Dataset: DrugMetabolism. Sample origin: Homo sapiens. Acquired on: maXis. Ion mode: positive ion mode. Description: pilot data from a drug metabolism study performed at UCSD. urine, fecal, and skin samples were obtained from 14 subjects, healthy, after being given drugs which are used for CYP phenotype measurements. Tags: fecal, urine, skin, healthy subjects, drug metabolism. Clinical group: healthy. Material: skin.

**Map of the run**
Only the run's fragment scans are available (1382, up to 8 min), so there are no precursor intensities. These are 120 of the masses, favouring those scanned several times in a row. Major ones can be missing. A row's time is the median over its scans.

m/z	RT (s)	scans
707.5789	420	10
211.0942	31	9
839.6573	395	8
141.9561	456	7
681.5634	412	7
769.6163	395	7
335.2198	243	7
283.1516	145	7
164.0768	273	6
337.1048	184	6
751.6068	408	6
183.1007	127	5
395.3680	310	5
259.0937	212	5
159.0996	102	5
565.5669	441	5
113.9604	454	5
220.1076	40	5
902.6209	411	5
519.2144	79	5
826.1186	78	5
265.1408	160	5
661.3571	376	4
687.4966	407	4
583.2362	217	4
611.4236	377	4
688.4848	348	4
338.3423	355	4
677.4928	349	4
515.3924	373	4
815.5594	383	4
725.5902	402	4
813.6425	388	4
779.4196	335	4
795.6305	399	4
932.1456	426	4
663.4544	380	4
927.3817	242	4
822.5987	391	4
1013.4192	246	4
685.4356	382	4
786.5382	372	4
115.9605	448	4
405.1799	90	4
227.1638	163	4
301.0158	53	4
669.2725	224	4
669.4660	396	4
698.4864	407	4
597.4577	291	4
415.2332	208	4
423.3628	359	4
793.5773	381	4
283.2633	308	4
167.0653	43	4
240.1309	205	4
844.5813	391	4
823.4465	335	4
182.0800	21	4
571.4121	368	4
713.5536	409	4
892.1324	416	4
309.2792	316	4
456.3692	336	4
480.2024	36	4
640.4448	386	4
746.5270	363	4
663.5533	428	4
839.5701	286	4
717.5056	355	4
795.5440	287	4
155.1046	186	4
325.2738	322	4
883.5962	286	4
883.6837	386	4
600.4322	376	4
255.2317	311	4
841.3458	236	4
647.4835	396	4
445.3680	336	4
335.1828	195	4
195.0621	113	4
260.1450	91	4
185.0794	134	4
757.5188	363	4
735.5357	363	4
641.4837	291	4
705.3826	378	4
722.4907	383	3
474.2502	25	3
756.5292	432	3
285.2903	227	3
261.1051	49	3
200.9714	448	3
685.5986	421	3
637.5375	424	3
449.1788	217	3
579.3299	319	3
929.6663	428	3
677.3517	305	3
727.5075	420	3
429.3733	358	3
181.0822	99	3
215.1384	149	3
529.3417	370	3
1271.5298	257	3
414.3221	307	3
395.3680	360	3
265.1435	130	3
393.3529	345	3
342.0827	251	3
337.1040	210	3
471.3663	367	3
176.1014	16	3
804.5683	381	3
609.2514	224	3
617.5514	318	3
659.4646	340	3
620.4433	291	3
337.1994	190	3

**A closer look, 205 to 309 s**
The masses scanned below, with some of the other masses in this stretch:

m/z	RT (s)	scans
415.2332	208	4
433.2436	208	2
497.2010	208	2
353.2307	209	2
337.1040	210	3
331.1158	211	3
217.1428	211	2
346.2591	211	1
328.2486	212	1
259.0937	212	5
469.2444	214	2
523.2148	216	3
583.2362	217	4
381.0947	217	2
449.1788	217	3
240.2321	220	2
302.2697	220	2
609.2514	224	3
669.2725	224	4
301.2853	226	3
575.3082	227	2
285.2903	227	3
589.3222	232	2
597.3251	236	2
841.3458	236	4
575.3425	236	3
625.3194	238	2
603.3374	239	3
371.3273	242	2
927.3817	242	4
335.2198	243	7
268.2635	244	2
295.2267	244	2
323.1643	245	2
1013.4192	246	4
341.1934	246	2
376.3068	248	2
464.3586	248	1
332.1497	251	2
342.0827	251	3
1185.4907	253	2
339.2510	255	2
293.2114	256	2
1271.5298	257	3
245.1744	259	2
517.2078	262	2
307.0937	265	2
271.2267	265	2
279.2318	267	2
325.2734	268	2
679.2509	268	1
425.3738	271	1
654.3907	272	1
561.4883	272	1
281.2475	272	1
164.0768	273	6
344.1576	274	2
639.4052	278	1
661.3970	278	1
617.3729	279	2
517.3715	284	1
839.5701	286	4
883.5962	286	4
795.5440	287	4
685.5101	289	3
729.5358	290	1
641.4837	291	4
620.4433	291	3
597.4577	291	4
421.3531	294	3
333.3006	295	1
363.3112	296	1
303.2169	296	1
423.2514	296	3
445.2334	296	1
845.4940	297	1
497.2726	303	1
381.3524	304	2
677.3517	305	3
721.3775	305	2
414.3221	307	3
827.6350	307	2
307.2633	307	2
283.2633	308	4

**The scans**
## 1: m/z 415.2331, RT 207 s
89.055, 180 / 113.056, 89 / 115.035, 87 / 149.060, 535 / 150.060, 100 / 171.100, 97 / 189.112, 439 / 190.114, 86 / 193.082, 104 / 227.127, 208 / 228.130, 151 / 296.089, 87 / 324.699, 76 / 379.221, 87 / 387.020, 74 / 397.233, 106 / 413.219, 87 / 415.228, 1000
Ion formula C21H35O8+; adduct and structure open. This scan alone may not settle the call.

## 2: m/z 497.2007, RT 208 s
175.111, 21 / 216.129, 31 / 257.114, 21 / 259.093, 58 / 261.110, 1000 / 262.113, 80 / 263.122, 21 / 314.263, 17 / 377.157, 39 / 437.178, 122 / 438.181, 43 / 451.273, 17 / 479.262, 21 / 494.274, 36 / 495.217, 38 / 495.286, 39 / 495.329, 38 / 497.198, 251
Best ion formula, uncertain: C22H34NaO11+. This scan alone may not settle the call. Estimated probability 0.73.

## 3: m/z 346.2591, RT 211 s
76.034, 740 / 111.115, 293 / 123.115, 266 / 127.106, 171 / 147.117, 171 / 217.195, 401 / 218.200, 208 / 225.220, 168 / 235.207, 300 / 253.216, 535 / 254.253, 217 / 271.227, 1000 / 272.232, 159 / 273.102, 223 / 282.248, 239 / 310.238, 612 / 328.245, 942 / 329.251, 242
Ion C18H36NO5+, likely [M+H]+ of C18H35NO5; structure open. Estimated probability 0.93.
Peaks: 328.245 = C18H34NO4+ (loss of H2O) | 310.238 = C18H32NO3+ (loss of 2 H2O) | 271.227 = C16H31O3+ (loss of C2H5NO2) | 253.216 = C16H29O2+ (loss of C2H7NO3) | 235.207 = C16H27O+ | 225.220 = C15H29O+ | 217.195 = C16H25+ | 147.117 = C11H15+ | 123.115 = C9H15+ | 111.115 = C8H15+
Possible structures for C18H35NO5 [M+H]+ (probability): 0.06 O=C(O)CNC(=O)C(O)CCCCCCCCCCCCCCO (in silico) | 0.04 CCCCCCCCCCCCCC(O)C(O)C(=O)NCC(=O)O (in silico) | 0.04 O=C(O)CNC(=O)CCCCCCCCC(O)CCCCCCO (in silico) | 0.86 something else

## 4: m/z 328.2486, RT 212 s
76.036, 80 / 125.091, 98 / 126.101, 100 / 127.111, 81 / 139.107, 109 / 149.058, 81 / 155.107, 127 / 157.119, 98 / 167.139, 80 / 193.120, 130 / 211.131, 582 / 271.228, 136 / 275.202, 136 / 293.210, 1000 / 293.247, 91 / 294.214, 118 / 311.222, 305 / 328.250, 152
Ion formula C18H34NO4+; adduct and structure open. Estimated probability 0.92.
Peaks: 328.250 = precursor | 311.222 = C18H31O4+ (loss of NH3) | 293.210 = C18H29O3+ (loss of H2O + NH3) | 275.202 = C18H27O2+ (loss of 2 H2O + NH3) | 271.228 = C16H31O3+ (loss of C2H3NO) | 211.131 = C12H19O3+ | 155.107 = C9H15O2+ | 149.058 = C9H9O2+ | 127.111 = C8H15O+
Possible structures for C18H30O4 [M+NH4]+ (probability): 0.14 6-decyl-3-(1-hydroxypropylidene)oxane-2,4-dione, CCCCCCCCCCC1CC(=O)C(=C(O)CC)C(=O)O1 | 0.13 5-hydroxy-2-(1-hydroxydodecylidene)cyclohexane-1,3-dione, CCCCCCCCCCCC(O)=C1C(=O)CC(O)CC1=O | 0.08 Plymuthipyranone B, CCCCCCCCCC1CC(=O)C(=C(O)CCC)C(=O)O1 | 0.65 something else

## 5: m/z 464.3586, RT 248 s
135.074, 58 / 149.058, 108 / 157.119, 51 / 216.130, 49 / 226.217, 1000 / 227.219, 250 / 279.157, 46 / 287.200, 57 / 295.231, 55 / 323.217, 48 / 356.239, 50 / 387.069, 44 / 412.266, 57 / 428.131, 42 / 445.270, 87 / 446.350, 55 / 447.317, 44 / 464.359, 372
Best ion formula, uncertain: C24H50NO7+. Estimated probability 0.70.
Peaks: 464.359 = precursor | 446.350 = C24H48NO6+ (loss of H2O) | 226.217 = C14H28NO+ | 149.058 = C9H9O2+

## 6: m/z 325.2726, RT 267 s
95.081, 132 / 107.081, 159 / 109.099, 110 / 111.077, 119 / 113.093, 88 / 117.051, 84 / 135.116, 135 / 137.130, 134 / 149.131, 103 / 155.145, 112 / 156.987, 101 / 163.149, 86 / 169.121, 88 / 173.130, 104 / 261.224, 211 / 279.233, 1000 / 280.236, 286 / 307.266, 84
Best ion formula, uncertain: C20H37O3+. Estimated probability 0.87.
Peaks: 279.233 = C18H31O2+ (loss of C2H6O) | 173.130 = C13H17+ | 169.121 = C10H17O2+ | 163.149 = C12H19+ | 149.131 = C11H17+ | 137.130 = C10H17+ | 135.116 = C10H15+ | 109.099 = C8H13+

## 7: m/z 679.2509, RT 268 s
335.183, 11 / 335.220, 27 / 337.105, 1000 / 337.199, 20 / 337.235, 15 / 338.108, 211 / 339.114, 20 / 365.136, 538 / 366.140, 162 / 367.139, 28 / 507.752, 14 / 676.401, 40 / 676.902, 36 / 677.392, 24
Best ion formula, uncertain: C38H40NaO10+. This ion alone may not settle the call. Estimated probability 0.53.

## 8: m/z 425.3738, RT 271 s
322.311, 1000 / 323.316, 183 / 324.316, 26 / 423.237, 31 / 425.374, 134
[M+H]+ of C25H48N2O3; a weak lead is CCCCCCCCC=CCCCCCCCC(=O)NCCC[N+](C)(C)CC(=O)[O-] or something close to it. Estimated probability 0.69.
Peaks: 425.374 = precursor | 322.311 = C21H40NO+

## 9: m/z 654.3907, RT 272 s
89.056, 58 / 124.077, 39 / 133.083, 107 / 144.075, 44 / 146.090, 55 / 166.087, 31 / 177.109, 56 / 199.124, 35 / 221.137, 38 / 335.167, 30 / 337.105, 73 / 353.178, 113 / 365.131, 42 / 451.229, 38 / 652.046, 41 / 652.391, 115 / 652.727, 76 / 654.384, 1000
Low-mass fragments fit 146.090 C5H12N3O2+.

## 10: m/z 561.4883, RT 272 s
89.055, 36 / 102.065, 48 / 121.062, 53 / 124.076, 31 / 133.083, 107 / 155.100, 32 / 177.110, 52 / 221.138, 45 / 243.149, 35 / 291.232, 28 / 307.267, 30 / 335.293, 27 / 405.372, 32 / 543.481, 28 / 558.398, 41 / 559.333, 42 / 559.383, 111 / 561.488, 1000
Best ion formula, uncertain: C36H65O4+. This scan alone may not settle the call.

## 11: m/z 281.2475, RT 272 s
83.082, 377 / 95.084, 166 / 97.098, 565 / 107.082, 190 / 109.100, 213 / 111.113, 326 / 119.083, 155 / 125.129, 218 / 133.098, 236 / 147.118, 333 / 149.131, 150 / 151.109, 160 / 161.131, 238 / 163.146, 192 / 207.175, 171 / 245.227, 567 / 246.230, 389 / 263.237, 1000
Ion formula C18H33O2+; adduct and structure open. This scan alone may not settle the call. Some main peaks are unassigned, so the spectrum may be mixed.

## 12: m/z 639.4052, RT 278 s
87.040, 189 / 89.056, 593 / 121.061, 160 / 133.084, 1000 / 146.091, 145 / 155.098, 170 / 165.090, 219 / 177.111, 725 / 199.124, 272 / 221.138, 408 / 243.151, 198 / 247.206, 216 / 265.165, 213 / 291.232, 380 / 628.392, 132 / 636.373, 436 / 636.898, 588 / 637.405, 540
Unassigned.

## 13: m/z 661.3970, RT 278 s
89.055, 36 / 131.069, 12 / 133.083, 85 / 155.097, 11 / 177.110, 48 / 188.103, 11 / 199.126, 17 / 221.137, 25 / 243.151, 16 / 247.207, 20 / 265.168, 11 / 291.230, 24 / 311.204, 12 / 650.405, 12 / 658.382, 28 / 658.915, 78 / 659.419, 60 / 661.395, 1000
Best ion formula, uncertain: C30H61O15+.

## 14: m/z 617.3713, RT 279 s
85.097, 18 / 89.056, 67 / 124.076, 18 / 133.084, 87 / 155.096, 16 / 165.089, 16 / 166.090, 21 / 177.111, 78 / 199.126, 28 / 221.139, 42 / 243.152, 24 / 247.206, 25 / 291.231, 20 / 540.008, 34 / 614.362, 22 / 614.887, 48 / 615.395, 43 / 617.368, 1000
Best ion formula, uncertain: C28H57O14+. This scan alone may not settle the call.

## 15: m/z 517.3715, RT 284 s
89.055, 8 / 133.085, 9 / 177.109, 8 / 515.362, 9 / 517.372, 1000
Best ion formula, uncertain: C26H54NaO8+. This scan alone may not settle the call.

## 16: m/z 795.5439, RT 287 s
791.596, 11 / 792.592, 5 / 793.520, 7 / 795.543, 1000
Best ion formula, uncertain: C39H80NaO14+. This ion alone may not settle the call.

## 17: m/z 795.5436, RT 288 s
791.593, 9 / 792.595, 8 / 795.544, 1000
Best ion formula, uncertain: C39H80NaO14+. This ion alone may not settle the call.

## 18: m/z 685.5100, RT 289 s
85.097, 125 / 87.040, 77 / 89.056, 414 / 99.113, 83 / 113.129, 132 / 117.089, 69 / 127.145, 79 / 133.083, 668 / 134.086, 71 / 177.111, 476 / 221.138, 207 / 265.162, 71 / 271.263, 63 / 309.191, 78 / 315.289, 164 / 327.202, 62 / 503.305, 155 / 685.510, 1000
Best ion formula, uncertain: C35H73O12+. This scan alone may not settle the call.

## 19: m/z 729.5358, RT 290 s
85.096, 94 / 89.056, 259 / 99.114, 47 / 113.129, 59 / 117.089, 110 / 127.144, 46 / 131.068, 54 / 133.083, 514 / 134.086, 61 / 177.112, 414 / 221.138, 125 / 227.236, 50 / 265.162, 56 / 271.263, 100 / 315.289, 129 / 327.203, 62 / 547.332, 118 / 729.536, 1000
Best ion formula, uncertain: C37H77O13+. This scan alone may not settle the call.

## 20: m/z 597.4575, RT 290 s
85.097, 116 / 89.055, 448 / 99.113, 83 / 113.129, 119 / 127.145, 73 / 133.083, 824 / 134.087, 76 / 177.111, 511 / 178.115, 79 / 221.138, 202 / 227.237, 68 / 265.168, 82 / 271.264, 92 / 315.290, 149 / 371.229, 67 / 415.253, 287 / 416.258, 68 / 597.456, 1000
Ion C31H65O10+, likely [M+H]+ of C31H64O10; structure open.

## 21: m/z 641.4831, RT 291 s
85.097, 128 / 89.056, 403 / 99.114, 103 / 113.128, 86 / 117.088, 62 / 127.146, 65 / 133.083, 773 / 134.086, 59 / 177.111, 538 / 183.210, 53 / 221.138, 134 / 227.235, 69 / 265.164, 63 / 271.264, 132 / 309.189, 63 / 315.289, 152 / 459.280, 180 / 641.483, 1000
Ion formula C33H69O11+; adduct and structure open.

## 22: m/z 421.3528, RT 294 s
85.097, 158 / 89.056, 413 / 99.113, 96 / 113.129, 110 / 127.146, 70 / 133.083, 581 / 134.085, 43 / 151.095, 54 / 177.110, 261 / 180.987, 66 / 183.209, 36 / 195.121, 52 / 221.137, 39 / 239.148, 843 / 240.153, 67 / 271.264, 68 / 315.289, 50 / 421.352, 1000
Ion C23H49O6+, likely [M+H]+ of C23H48O6; structure open.

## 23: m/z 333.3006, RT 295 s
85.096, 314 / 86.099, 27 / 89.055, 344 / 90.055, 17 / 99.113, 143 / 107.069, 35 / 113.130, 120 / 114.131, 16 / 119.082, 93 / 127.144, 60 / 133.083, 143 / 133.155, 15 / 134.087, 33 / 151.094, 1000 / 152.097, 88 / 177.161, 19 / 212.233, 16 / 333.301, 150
Best ion formula, uncertain: C19H41O4+. This scan alone may not settle the call. Some main peaks are unassigned, so the spectrum may be mixed.

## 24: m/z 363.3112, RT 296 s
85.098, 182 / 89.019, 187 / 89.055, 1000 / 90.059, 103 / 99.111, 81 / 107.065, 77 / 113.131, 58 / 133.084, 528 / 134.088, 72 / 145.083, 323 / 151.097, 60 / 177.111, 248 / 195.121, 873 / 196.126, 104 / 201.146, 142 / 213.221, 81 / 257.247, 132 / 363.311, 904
Ion formula C20H43O5+; adduct and structure open. This scan alone may not settle the call.

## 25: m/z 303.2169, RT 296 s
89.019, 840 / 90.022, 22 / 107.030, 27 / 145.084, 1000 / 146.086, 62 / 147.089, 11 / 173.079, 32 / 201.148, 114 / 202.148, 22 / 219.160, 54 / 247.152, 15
[M+H]+ of C16H30O5, probably dibutyl 2-butoxybutanedioate, CCCCOC(=O)CC(OCCCC)C(=O)OCCCC. Estimated probability 0.72.
Peaks: 219.160 = C11H23O4+ (loss of C5H8O) | 201.148 = C11H21O3+ | 145.084 = C7H13O3+
Possible structures for C16H30O5 [M+H]+ (probability): 0.72 dibutyl 2-butoxybutanedioate, CCCCOC(=O)CC(OCCCC)C(=O)OCCCC | 0.03 bis(2-methylpropyl) 2-(2-methylpropoxy)butanedioate, CC(C)COC(=O)CC(OCC(C)C)C(=O)OCC(C)C | 0.25 something else

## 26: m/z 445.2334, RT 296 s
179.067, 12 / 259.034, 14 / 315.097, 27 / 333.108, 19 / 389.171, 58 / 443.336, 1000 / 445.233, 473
Best ion formula, uncertain: C20H39NaO7P+. Some main peaks are unassigned, so the spectrum may be mixed.

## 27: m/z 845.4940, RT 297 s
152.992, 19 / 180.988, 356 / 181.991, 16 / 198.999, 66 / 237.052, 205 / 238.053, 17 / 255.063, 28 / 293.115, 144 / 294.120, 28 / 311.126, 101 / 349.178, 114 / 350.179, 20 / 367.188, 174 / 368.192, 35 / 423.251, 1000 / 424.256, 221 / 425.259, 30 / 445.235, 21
Best ion formula, uncertain: C40H79O14P2+. Estimated probability 0.66.
Peaks: 198.999 = C4H8O7P+ | 180.988 = C4H6O6P+

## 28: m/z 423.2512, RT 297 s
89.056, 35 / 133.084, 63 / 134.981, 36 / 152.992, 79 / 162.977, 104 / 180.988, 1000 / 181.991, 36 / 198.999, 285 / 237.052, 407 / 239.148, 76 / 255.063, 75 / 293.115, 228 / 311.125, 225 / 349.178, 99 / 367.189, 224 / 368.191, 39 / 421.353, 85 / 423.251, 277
[M+H]+ of C20H39O7P, probably dibutyl 2-dibutoxyphosphorylbutanedioate, CCCCOC(=O)CC(C(=O)OCCCC)P(=O)(OCCCC)OCCCC. Estimated probability 0.76.
Peaks: 423.251 = precursor | 367.189 = C16H32O7P+ (loss of C4H8) | 349.178 = C16H30O6P+ (loss of C4H10O) | 311.125 = C12H24O7P+ | 293.115 = C12H22O6P+ | 255.063 = C8H16O7P+ | 237.052 = C8H14O6P+ | 198.999 = C4H8O7P+ | 180.988 = C4H6O6P+ | 162.977 = C4H4O5P+ | 133.084 = C6H13O3+
Possible structures for C20H39O7P [M+H]+ (probability): 0.76 dibutyl 2-dibutoxyphosphorylbutanedioate, CCCCOC(=O)CC(C(=O)OCCCC)P(=O)(OCCCC)OCCCC | 0.24 something else

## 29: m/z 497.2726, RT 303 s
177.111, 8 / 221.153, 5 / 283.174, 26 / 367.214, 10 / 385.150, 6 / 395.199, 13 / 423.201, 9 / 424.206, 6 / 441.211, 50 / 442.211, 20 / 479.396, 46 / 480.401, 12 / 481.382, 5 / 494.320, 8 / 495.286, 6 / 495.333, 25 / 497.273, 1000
Ion C24H42NaO9+, likely [M+Na]+ of C24H42O9; structure open. This ion alone may not settle the call. Estimated probability 0.90.
Peaks: 497.273 = precursor | 441.211 = C20H34NaO9+ (loss of C4H8) | 423.201 = C20H32NaO8+ (loss of C4H10O) | 395.199 = C19H32NaO7+ | 367.214 = C20H31O6+ | 283.174 = C12H27O7+ | 221.153 = C14H21O2+ | 177.111 = C8H17O4+

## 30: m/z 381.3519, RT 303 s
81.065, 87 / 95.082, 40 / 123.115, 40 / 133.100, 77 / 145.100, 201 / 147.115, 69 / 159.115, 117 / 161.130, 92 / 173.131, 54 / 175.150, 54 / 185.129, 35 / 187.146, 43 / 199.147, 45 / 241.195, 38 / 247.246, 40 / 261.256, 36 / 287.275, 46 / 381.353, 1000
Best ion formula, uncertain: C28H45+. Estimated probability 0.67.
Peaks: 381.353 = precursor | 261.256 = C19H33+ | 241.195 = C18H25+ | 199.147 = C15H19+ | 187.146 = C14H19+ | 173.131 = C13H17+ | 159.115 = C12H15+ | 147.115 = C11H15+ | 145.100 = C11H13+ | 133.100 = C10H13+ | 123.115 = C9H15+

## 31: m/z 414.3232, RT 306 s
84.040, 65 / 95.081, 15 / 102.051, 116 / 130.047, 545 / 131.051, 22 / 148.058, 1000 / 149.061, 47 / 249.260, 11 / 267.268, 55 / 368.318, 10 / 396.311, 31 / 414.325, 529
C23H43NO5, seen as [M+H]+. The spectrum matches Glu-C18:0, CCCCCCCCCCCCCCCCCC(=O)NC(CCC(=O)O)C(=O)O (MSI level 2). Chain isomers are possible.
Peaks: 267.268 = C18H35O+ | 148.058 = C5H10NO4+

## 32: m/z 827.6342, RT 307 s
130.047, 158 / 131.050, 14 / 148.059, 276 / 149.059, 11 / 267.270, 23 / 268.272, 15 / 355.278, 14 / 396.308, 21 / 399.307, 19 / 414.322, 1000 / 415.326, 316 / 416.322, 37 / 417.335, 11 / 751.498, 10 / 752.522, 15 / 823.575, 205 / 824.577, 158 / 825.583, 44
Elutes with scan 31, and the two masses fit one molecule, C23H43NO5, as [M+H]+ there and [2M+H]+ here. That would make the ion C46H87N2O10+.
Peaks: 148.059 = C5H10NO4+

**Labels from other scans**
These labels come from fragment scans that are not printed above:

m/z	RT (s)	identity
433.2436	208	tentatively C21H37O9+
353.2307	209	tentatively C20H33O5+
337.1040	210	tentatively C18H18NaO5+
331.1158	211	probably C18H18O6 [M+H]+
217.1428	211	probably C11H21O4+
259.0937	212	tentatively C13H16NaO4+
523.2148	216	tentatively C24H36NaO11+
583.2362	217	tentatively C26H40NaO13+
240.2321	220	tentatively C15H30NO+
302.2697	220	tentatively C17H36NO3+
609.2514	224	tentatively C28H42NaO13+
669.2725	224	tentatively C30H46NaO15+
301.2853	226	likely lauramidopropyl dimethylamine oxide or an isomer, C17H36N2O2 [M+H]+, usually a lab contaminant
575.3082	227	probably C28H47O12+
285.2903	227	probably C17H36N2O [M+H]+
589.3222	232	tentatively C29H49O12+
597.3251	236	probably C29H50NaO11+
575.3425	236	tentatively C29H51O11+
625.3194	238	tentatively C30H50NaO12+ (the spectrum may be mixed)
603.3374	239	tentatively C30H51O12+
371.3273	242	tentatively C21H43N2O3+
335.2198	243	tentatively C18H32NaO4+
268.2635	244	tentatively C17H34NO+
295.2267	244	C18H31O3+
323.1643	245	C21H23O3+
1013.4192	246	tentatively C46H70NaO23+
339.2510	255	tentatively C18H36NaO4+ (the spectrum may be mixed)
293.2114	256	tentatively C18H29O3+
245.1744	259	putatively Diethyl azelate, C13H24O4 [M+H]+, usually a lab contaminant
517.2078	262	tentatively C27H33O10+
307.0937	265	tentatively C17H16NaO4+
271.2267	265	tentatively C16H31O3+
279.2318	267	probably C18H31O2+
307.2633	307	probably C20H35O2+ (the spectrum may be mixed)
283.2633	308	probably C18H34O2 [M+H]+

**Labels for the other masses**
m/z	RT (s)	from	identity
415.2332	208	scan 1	probably C21H35O8+
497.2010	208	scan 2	tentatively C22H34NaO11+
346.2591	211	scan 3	probably C18H35NO5 [M+H]+
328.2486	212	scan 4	C18H34NO4+
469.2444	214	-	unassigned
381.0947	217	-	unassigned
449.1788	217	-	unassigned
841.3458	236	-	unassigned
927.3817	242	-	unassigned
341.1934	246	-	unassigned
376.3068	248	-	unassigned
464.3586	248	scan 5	tentatively C24H50NO7+
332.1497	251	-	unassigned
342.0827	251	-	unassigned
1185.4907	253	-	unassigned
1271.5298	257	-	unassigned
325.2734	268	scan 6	tentatively C20H37O3+
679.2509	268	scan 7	tentatively C38H40NaO10+
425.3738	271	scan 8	tentatively CCCCCCCCC=CCCCCCCCC(=O)NCCC[N+](C)(C)CC(=O)[O-] or an isomer, C25H48N2O3 [M+H]+, usually a lab contaminant
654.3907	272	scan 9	unassigned
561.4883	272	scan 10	tentatively C36H65O4+
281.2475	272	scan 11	probably C18H33O2+ (the spectrum may be mixed)
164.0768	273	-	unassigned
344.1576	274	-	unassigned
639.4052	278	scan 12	unassigned
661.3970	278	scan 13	tentatively C30H61O15+, in a PEG-type series, so probably a contaminant
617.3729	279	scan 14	tentatively C28H57O14+, in a PEG-type series, so probably a contaminant
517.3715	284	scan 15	tentatively C26H54NaO8+
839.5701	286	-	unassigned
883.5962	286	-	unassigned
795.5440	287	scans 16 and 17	tentatively C39H80NaO14+
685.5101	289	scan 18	tentatively C35H73O12+
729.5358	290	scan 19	tentatively C37H77O13+
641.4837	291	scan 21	probably C33H69O11+
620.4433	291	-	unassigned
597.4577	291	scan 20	probably C31H64O10 [M+H]+
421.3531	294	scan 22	probably C23H48O6 [M+H]+
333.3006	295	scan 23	tentatively C19H41O4+ (the spectrum may be mixed)
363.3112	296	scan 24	probably C20H43O5+
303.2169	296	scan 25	likely dibutyl 2-butoxybutanedioate, C16H30O5 [M+H]+, usually a lab contaminant
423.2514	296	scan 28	likely dibutyl 2-dibutoxyphosphorylbutanedioate, C20H39O7P [M+H]+, usually a lab contaminant
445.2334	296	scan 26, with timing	probably [M+Na]+ of the molecule that gives 423.2514 (likely dibutyl 2-dibutoxyphosphorylbutanedioate), usually a lab contaminant
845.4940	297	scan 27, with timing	probably [2M+H]+ of the molecule that gives 423.2514 (likely dibutyl 2-dibutoxyphosphorylbutanedioate), usually a lab contaminant
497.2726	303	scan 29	probably C24H42O9 [M+Na]+
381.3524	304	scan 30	tentatively C28H45+
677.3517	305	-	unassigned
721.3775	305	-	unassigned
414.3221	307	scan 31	putatively Glu-C18:0 or an isomer, C23H43NO5 [M+H]+
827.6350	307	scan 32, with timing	probably [2M+H]+ of the molecule that gives 414.3221 (putatively Glu-C18:0 or an isomer)

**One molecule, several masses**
- At 296 s, 3 masses probably come from one molecule, likely dibutyl 2-dibutoxyphosphorylbutanedioate (C20H39O7P), usually a lab contaminant: 423.2514 [M+H]+, 445.2334 [M+Na]+ and 845.4940 [2M+H]+.
- At 307 s, 2 masses probably come from one molecule, putatively Glu-C18:0 or an isomer (C23H43NO5): 414.3221 [M+H]+ and 827.6350 [2M+H]+.